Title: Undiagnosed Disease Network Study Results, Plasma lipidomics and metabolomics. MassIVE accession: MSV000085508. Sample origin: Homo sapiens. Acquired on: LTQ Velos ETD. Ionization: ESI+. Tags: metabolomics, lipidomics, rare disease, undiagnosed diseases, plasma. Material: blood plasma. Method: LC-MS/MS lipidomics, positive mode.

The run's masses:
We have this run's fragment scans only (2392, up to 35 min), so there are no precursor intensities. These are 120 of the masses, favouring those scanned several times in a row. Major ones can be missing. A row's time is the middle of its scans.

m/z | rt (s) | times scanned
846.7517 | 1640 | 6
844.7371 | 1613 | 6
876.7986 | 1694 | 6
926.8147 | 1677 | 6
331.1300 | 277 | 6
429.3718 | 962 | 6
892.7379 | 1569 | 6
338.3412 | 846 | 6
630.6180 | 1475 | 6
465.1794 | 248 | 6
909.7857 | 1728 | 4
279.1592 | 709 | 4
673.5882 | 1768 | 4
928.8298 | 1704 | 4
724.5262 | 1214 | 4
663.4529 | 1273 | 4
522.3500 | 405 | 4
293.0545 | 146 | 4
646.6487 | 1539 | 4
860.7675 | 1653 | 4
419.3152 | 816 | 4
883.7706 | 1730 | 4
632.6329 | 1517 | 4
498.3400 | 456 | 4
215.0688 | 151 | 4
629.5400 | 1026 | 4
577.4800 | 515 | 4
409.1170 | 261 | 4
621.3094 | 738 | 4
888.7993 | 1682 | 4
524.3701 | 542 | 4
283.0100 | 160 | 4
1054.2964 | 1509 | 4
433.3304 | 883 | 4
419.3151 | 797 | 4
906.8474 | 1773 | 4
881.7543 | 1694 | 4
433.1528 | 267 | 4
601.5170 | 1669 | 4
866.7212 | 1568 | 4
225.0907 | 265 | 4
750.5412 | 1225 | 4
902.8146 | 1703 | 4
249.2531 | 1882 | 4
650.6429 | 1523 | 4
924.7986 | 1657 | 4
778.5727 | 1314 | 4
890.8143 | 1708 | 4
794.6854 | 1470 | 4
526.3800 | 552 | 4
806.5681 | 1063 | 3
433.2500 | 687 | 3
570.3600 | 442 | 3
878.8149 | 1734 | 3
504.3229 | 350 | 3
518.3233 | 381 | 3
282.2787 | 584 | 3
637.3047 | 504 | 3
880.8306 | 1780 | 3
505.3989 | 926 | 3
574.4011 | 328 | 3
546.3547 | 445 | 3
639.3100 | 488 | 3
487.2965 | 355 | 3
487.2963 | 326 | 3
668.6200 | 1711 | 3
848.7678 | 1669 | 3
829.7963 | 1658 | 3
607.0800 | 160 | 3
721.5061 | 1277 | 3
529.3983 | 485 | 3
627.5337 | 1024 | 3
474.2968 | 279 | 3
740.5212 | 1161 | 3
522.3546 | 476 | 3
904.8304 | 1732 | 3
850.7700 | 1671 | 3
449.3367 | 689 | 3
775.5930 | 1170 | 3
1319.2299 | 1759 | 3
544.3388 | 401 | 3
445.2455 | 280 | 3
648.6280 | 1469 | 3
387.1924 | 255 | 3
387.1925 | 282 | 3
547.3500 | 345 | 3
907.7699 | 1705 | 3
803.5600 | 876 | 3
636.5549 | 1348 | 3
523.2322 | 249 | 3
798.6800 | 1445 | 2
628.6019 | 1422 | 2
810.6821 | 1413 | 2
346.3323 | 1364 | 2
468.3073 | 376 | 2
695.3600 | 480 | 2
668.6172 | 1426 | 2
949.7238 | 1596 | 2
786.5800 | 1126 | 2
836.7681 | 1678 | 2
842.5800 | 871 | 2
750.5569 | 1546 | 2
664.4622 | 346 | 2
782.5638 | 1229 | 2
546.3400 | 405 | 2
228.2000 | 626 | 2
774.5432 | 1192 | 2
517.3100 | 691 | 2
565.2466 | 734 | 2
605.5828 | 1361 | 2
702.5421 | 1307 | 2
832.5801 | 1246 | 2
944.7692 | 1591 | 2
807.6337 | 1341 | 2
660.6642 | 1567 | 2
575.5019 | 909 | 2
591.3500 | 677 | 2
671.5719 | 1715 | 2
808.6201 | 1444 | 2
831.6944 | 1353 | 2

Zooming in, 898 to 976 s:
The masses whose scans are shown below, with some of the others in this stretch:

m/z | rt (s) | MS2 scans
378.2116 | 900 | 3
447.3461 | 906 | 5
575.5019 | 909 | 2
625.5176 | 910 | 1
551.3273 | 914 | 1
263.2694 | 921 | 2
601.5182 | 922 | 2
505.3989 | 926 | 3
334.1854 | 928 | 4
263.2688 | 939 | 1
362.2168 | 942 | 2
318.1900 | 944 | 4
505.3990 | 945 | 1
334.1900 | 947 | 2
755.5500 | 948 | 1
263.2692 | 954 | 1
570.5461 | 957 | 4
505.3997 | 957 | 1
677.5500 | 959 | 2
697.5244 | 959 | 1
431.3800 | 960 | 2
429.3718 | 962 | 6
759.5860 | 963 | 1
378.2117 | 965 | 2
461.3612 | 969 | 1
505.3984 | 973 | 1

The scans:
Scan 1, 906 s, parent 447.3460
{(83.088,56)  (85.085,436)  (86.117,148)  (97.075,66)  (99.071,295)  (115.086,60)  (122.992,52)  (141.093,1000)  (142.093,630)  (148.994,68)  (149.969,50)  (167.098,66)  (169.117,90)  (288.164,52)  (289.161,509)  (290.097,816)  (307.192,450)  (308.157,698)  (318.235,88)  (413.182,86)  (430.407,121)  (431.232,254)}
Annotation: Best ion formula, uncertain: C28H47O4+. A better scan would help confirm this. Much of the strong signal is not assigned to this ion.

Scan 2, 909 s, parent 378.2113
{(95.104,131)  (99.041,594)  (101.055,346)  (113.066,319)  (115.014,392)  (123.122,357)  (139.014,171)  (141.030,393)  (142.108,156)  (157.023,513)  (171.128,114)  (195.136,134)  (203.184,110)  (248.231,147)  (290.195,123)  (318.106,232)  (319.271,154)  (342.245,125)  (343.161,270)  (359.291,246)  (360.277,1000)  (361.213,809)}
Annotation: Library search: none. Formula: undetermined. Fragments with one fitting formula: 142.108 C5H12N5+, 141.030 C5H5N2O3+.

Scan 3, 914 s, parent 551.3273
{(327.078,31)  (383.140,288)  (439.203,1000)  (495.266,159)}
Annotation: Tentatively bis(2,4-ditert-butylphenyl) phenyl phosphate, CC(C)(C)c1ccc(OP(=O)(Oc2ccccc2)Oc2ccc(C(C)(C)C)cc2C(C)(C)C)c(C(C)(C)C)c1 (C34H47O4P, [M+H]+). Class: Organic phosphoric acids and derivatives.
Chance of each structure for C34H47O4P [M+H]+:
  bis(2,4-ditert-butylphenyl) phenyl phosphate, CC(C)(C)c1ccc(OP(=O)(Oc2ccccc2)Oc2ccc(C(C)(C)C)cc2C(C)(C)C)c(C(C)(C)C)c1: 55%
  other: 45%
Fragment ions:
  m/z 495.266 C30H40O4P+ (loss of C4H8)
  m/z 439.203 C26H32O4P+
  m/z 383.140 C22H24O4P+

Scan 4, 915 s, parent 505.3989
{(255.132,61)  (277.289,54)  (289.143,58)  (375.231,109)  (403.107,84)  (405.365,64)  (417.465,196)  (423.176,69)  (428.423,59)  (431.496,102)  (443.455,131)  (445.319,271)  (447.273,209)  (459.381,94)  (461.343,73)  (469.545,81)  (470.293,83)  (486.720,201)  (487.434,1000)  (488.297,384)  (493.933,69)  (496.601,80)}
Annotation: Best ion formula, uncertain: C30H53N2O4+. A better scan would help confirm this.

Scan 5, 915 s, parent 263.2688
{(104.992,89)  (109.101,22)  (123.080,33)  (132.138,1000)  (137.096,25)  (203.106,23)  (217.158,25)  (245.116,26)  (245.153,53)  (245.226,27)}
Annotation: Best ion formula, uncertain: C14H35N2O2+.
Fragment ions:
  m/z 132.138 C7H18NO+

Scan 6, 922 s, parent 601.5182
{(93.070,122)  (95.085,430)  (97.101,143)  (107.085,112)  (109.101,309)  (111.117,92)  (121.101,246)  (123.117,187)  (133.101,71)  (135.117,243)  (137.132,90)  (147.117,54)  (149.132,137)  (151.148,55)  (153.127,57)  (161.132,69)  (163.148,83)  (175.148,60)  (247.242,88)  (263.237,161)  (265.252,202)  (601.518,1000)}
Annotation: C39H69O4+; most likely C39H70O5 as [M+H-H2O]+. No structure assigned.
Fragment ions:
  m/z 601.518 C39H69O4+ (precursor)
  m/z 265.252 C18H33O+
  m/z 263.237 C18H31O+
  m/z 247.242 C18H31+
  m/z 175.148 C13H19+
  m/z 163.148 C12H19+
  m/z 161.132 C12H17+
  m/z 153.127 C10H17O+
  m/z 151.148 C11H19+
  m/z 149.132 C11H17+
  m/z 147.117 C11H15+
  m/z 137.132 C10H17+
  m/z 135.117 C10H15+
  m/z 133.101 C10H13+
  m/z 123.117 C9H15+
  m/z 121.101 C9H13+
  m/z 111.117 C8H15+
  m/z 109.101 C8H13+
  m/z 107.085 C8H11+
  m/z 97.101 C7H13+
  m/z 95.085 C7H11+
  m/z 93.070 C7H9+

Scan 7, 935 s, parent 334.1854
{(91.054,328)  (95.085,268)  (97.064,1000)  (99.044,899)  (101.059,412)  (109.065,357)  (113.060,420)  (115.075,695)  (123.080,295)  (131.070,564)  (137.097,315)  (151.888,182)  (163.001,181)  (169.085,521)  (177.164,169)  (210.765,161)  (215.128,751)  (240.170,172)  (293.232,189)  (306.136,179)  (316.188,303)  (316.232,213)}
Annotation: Best ion formula, uncertain: C15H28NO7+. A better scan would help confirm this.
Fragment ions:
  m/z 215.128 C11H19O4+
  m/z 177.164 C13H21+
  m/z 169.085 C9H13O3+
  m/z 137.097 C9H13O+
  m/z 131.070 C6H11O3+
  m/z 123.080 C8H11O+
  m/z 115.075 C6H11O2+
  m/z 113.060 C6H9O2+
  m/z 109.065 C7H9O+
  m/z 101.059 C5H9O2+
  m/z 99.044 C5H7O2+
  m/z 97.064 C6H9O+
  m/z 95.085 C7H11+
  m/z 91.054 C7H7+

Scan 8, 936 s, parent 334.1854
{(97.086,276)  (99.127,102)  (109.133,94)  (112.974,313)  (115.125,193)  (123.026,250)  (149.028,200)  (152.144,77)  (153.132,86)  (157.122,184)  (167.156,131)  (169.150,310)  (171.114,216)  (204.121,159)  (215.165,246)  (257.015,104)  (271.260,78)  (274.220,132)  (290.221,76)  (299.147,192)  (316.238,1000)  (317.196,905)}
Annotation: Best ion formula, uncertain: C15H28NO7+. A better scan would help confirm this.

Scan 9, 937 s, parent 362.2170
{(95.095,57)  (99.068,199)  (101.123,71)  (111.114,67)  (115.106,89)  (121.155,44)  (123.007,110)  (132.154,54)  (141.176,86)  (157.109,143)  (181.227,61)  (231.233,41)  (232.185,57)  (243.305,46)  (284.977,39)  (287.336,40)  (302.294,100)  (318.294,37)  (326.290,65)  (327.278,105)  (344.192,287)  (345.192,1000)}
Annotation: C17H32NO7+; most likely C17H28O7 as [M+NH4]+. No structure assigned. A better scan would help confirm this.
Fragment ions:
  m/z 345.192 C17H29O7+ (loss of NH3)
  m/z 231.233 C14H31O2+

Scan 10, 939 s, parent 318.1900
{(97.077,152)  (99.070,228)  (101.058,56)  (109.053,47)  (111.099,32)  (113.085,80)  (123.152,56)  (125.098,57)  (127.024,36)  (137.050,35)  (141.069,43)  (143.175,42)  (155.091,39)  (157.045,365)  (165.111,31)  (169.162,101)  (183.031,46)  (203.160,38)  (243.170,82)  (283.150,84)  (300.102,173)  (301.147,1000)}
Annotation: Composition C15H28NO6+; not identified further. A better scan would help confirm this. Much of the strong signal is not assigned to this ion.

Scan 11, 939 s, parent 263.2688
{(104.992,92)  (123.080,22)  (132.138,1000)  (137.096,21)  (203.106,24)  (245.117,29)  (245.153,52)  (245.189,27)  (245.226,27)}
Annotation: Best ion formula, uncertain: C14H35N2O2+.
Fragment ions:
  m/z 132.138 C7H18NO+

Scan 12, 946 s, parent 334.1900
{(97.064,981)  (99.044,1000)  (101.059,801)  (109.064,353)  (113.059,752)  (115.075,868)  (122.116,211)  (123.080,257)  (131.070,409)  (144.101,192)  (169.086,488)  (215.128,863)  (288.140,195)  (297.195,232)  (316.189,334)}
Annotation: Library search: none. Formula: undetermined. Fragments with one fitting formula: 169.086 C9H13O3+, 131.070 C6H11O3+, 123.080 C8H11O+, 115.075 C6H11O2+, 113.059 C6H9O2+, 99.044 C5H7O2+.

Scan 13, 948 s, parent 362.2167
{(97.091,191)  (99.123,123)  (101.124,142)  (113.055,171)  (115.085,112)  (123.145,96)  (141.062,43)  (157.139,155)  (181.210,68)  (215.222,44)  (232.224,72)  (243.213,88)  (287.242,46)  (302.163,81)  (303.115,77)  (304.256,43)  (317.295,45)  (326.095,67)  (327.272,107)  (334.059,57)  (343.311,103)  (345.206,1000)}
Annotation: Composition C17H32NO7+; not identified further. A better scan would help confirm this.

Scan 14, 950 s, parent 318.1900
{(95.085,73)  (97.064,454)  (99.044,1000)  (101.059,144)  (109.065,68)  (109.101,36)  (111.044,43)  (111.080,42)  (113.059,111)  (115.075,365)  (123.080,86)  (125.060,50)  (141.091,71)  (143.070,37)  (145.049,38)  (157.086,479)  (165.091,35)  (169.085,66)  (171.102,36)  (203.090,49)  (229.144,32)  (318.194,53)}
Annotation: C15H28NO6+; most likely C15H24O6 as [M+NH4]+. No structure assigned.
Chance of each structure for C15H24O6 [M+NH4]+:
  CC=COC1C(C2COC(C)(C)O2)OC2OC(C)(C)OC21: 11%
  other: 89%
Fragment ions:
  m/z 318.194 C15H28NO6+ (precursor)
  m/z 203.090 C9H15O5+
  m/z 169.085 C9H13O3+
  m/z 157.086 C8H13O3+
  m/z 141.091 C8H13O2+
  m/z 125.060 C7H9O2+
  m/z 123.080 C8H11O+
  m/z 115.075 C6H11O2+
  m/z 113.059 C6H9O2+
  m/z 111.080 C7H11O+
  m/z 111.044 C6H7O2+
  m/z 109.065 C7H9O+
  m/z 101.059 C5H9O2+
  m/z 99.044 C5H7O2+
  m/z 97.064 C6H9O+
  m/z 95.085 C7H11+

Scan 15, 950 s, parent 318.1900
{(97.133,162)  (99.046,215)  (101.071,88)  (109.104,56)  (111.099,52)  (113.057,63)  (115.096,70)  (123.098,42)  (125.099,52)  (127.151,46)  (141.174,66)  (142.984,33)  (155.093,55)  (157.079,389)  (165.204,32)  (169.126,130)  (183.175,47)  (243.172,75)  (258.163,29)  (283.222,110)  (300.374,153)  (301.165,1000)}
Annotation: Composition C15H28NO6+; not identified further. A better scan would help confirm this.

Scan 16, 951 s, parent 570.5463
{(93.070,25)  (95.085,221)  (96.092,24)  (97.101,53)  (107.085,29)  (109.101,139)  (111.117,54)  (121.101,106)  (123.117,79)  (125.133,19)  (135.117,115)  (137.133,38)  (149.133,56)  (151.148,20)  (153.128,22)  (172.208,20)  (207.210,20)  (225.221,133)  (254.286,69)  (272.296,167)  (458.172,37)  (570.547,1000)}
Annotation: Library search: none. Formula: undetermined. Fragments with one fitting formula: 153.128 C10H17O+, 151.148 C11H19+, 149.133 C11H17+, 137.133 C10H17+, 135.117 C10H15+, 125.133 C9H17+, 123.117 C9H15+, 121.101 C9H13+, 111.117 C8H15+, 109.101 C8H13+, 107.085 C8H11+, 97.101 C7H13+, 95.085 C7H11+, 93.070 C7H9+.

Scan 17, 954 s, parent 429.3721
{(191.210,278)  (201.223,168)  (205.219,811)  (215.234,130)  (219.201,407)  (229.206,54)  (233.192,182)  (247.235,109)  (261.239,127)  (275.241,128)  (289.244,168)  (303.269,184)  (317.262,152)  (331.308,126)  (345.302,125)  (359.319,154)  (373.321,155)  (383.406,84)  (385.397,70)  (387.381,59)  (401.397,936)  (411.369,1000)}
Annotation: Best ion formula, uncertain: C29H49O2+. Much of the strong signal is not assigned to this ion.

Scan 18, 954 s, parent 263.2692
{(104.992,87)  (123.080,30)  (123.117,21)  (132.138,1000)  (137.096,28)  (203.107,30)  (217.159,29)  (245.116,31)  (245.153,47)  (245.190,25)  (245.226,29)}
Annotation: Best ion formula, uncertain: C14H35N2O2+.
Fragment ions:
  m/z 132.138 C7H18NO+

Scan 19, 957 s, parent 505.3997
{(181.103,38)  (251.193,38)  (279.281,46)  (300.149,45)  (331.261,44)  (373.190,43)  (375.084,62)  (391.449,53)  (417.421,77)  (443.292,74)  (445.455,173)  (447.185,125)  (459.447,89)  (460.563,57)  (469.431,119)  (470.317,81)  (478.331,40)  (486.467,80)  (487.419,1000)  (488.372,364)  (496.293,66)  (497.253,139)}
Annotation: Best ion formula, uncertain: C30H53N2O4+. A better scan would help confirm this.

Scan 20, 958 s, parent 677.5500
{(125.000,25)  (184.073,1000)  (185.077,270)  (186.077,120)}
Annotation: Reads as inorganic or metal-containing ion. A better scan would help confirm this.

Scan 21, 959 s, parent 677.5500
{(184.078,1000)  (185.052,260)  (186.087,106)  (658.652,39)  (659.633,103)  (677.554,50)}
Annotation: Reads as inorganic or metal-containing ion. A better scan would help confirm this.

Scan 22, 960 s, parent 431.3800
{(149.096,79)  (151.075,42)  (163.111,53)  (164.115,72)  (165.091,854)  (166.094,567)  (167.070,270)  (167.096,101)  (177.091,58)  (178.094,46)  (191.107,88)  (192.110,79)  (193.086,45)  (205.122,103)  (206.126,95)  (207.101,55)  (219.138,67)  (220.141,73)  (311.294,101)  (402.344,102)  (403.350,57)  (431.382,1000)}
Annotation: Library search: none. Formula: undetermined. Fragments with one fitting formula: 163.111 C11H15O+, 149.096 C10H13O+.

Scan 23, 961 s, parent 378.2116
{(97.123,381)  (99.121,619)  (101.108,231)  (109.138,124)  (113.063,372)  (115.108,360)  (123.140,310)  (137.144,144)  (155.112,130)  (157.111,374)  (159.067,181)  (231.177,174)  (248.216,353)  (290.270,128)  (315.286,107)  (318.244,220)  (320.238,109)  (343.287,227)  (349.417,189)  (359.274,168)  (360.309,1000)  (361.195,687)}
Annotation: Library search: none. Formula: undetermined.

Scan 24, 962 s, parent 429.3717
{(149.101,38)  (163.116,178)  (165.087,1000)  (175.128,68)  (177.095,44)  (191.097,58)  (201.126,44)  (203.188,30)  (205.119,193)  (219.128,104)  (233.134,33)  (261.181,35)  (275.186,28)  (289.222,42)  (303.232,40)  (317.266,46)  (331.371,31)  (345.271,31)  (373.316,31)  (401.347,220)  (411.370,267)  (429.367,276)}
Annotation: Composition C29H49O2+; not identified further. A better scan would help confirm this. Much of the strong signal is not assigned to this ion.

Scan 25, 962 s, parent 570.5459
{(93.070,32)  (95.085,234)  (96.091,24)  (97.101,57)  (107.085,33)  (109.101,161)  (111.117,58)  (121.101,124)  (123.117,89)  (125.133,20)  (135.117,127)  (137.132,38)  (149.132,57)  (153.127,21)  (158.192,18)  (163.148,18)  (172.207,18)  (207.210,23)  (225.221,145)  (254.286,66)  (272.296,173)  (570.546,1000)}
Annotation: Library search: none. Formula: undetermined. Fragments with one fitting formula: 163.148 C12H19+, 153.127 C10H17O+, 149.132 C11H17+, 137.132 C10H17+, 135.117 C10H15+, 125.133 C9H17+, 123.117 C9H15+, 121.101 C9H13+, 111.117 C8H15+, 109.101 C8H13+, 107.085 C8H11+, 97.101 C7H13+, 95.085 C7H11+, 93.070 C7H9+.

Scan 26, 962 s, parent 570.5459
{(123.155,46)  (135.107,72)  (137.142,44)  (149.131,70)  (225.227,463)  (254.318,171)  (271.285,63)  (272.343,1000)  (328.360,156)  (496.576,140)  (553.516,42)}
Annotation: Best ion formula, uncertain: C35H72NO4+.

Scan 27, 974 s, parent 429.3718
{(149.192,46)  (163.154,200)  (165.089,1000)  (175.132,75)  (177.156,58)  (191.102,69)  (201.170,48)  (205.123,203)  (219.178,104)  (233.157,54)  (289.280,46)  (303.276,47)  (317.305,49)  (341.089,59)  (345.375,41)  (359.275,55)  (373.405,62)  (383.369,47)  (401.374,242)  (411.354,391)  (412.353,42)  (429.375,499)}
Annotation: Best ion formula, uncertain: C29H49O2+. Much of the strong signal is not assigned to this ion.

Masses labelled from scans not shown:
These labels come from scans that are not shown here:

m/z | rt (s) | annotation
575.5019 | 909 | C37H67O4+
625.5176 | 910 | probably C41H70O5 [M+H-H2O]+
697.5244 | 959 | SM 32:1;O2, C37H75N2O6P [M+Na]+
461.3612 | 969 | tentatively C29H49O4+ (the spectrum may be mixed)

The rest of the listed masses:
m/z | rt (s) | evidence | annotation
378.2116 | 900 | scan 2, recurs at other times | unlabelled (perhaps background, or a peak's tail)
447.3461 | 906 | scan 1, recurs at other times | tentatively C28H47O4+ (the spectrum may be mixed) (perhaps background, or a peak's tail)
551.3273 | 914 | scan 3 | tentatively bis(2,4-ditert-butylphenyl) phenyl phosphate, C34H47O4P [M+H]+, usually a lab contaminant
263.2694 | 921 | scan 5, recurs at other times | tentatively C14H35N2O2+ (perhaps background, or a peak's tail)
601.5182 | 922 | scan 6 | probably C39H70O5 [M+H-H2O]+
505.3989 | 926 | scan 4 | tentatively C30H53N2O4+
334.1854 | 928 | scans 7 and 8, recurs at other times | tentatively C15H28NO7+ (perhaps background, or a peak's tail)
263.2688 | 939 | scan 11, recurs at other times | tentatively C14H35N2O2+ (perhaps background, or a peak's tail)
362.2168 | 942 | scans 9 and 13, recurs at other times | probably C17H28O7 [M+NH4]+ (perhaps background, or a peak's tail)
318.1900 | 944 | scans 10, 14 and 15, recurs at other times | probably C15H24O6 [M+NH4]+ (perhaps background, or a peak's tail)
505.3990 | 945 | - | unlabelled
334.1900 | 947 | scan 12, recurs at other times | unlabelled (perhaps background, or a peak's tail)
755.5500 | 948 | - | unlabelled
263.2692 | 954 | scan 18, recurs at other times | tentatively C14H35N2O2+ (perhaps background, or a peak's tail)
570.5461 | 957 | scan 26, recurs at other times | tentatively C35H72NO4+ (perhaps background, or a peak's tail)
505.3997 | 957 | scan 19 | tentatively C30H53N2O4+
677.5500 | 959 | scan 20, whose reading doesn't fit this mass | unlabelled
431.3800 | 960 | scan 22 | unlabelled
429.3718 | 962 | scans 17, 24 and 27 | tentatively C29H49O2+ (the spectrum may be mixed)
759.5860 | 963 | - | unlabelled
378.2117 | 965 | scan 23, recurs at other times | unlabelled (perhaps background, or a peak's tail)
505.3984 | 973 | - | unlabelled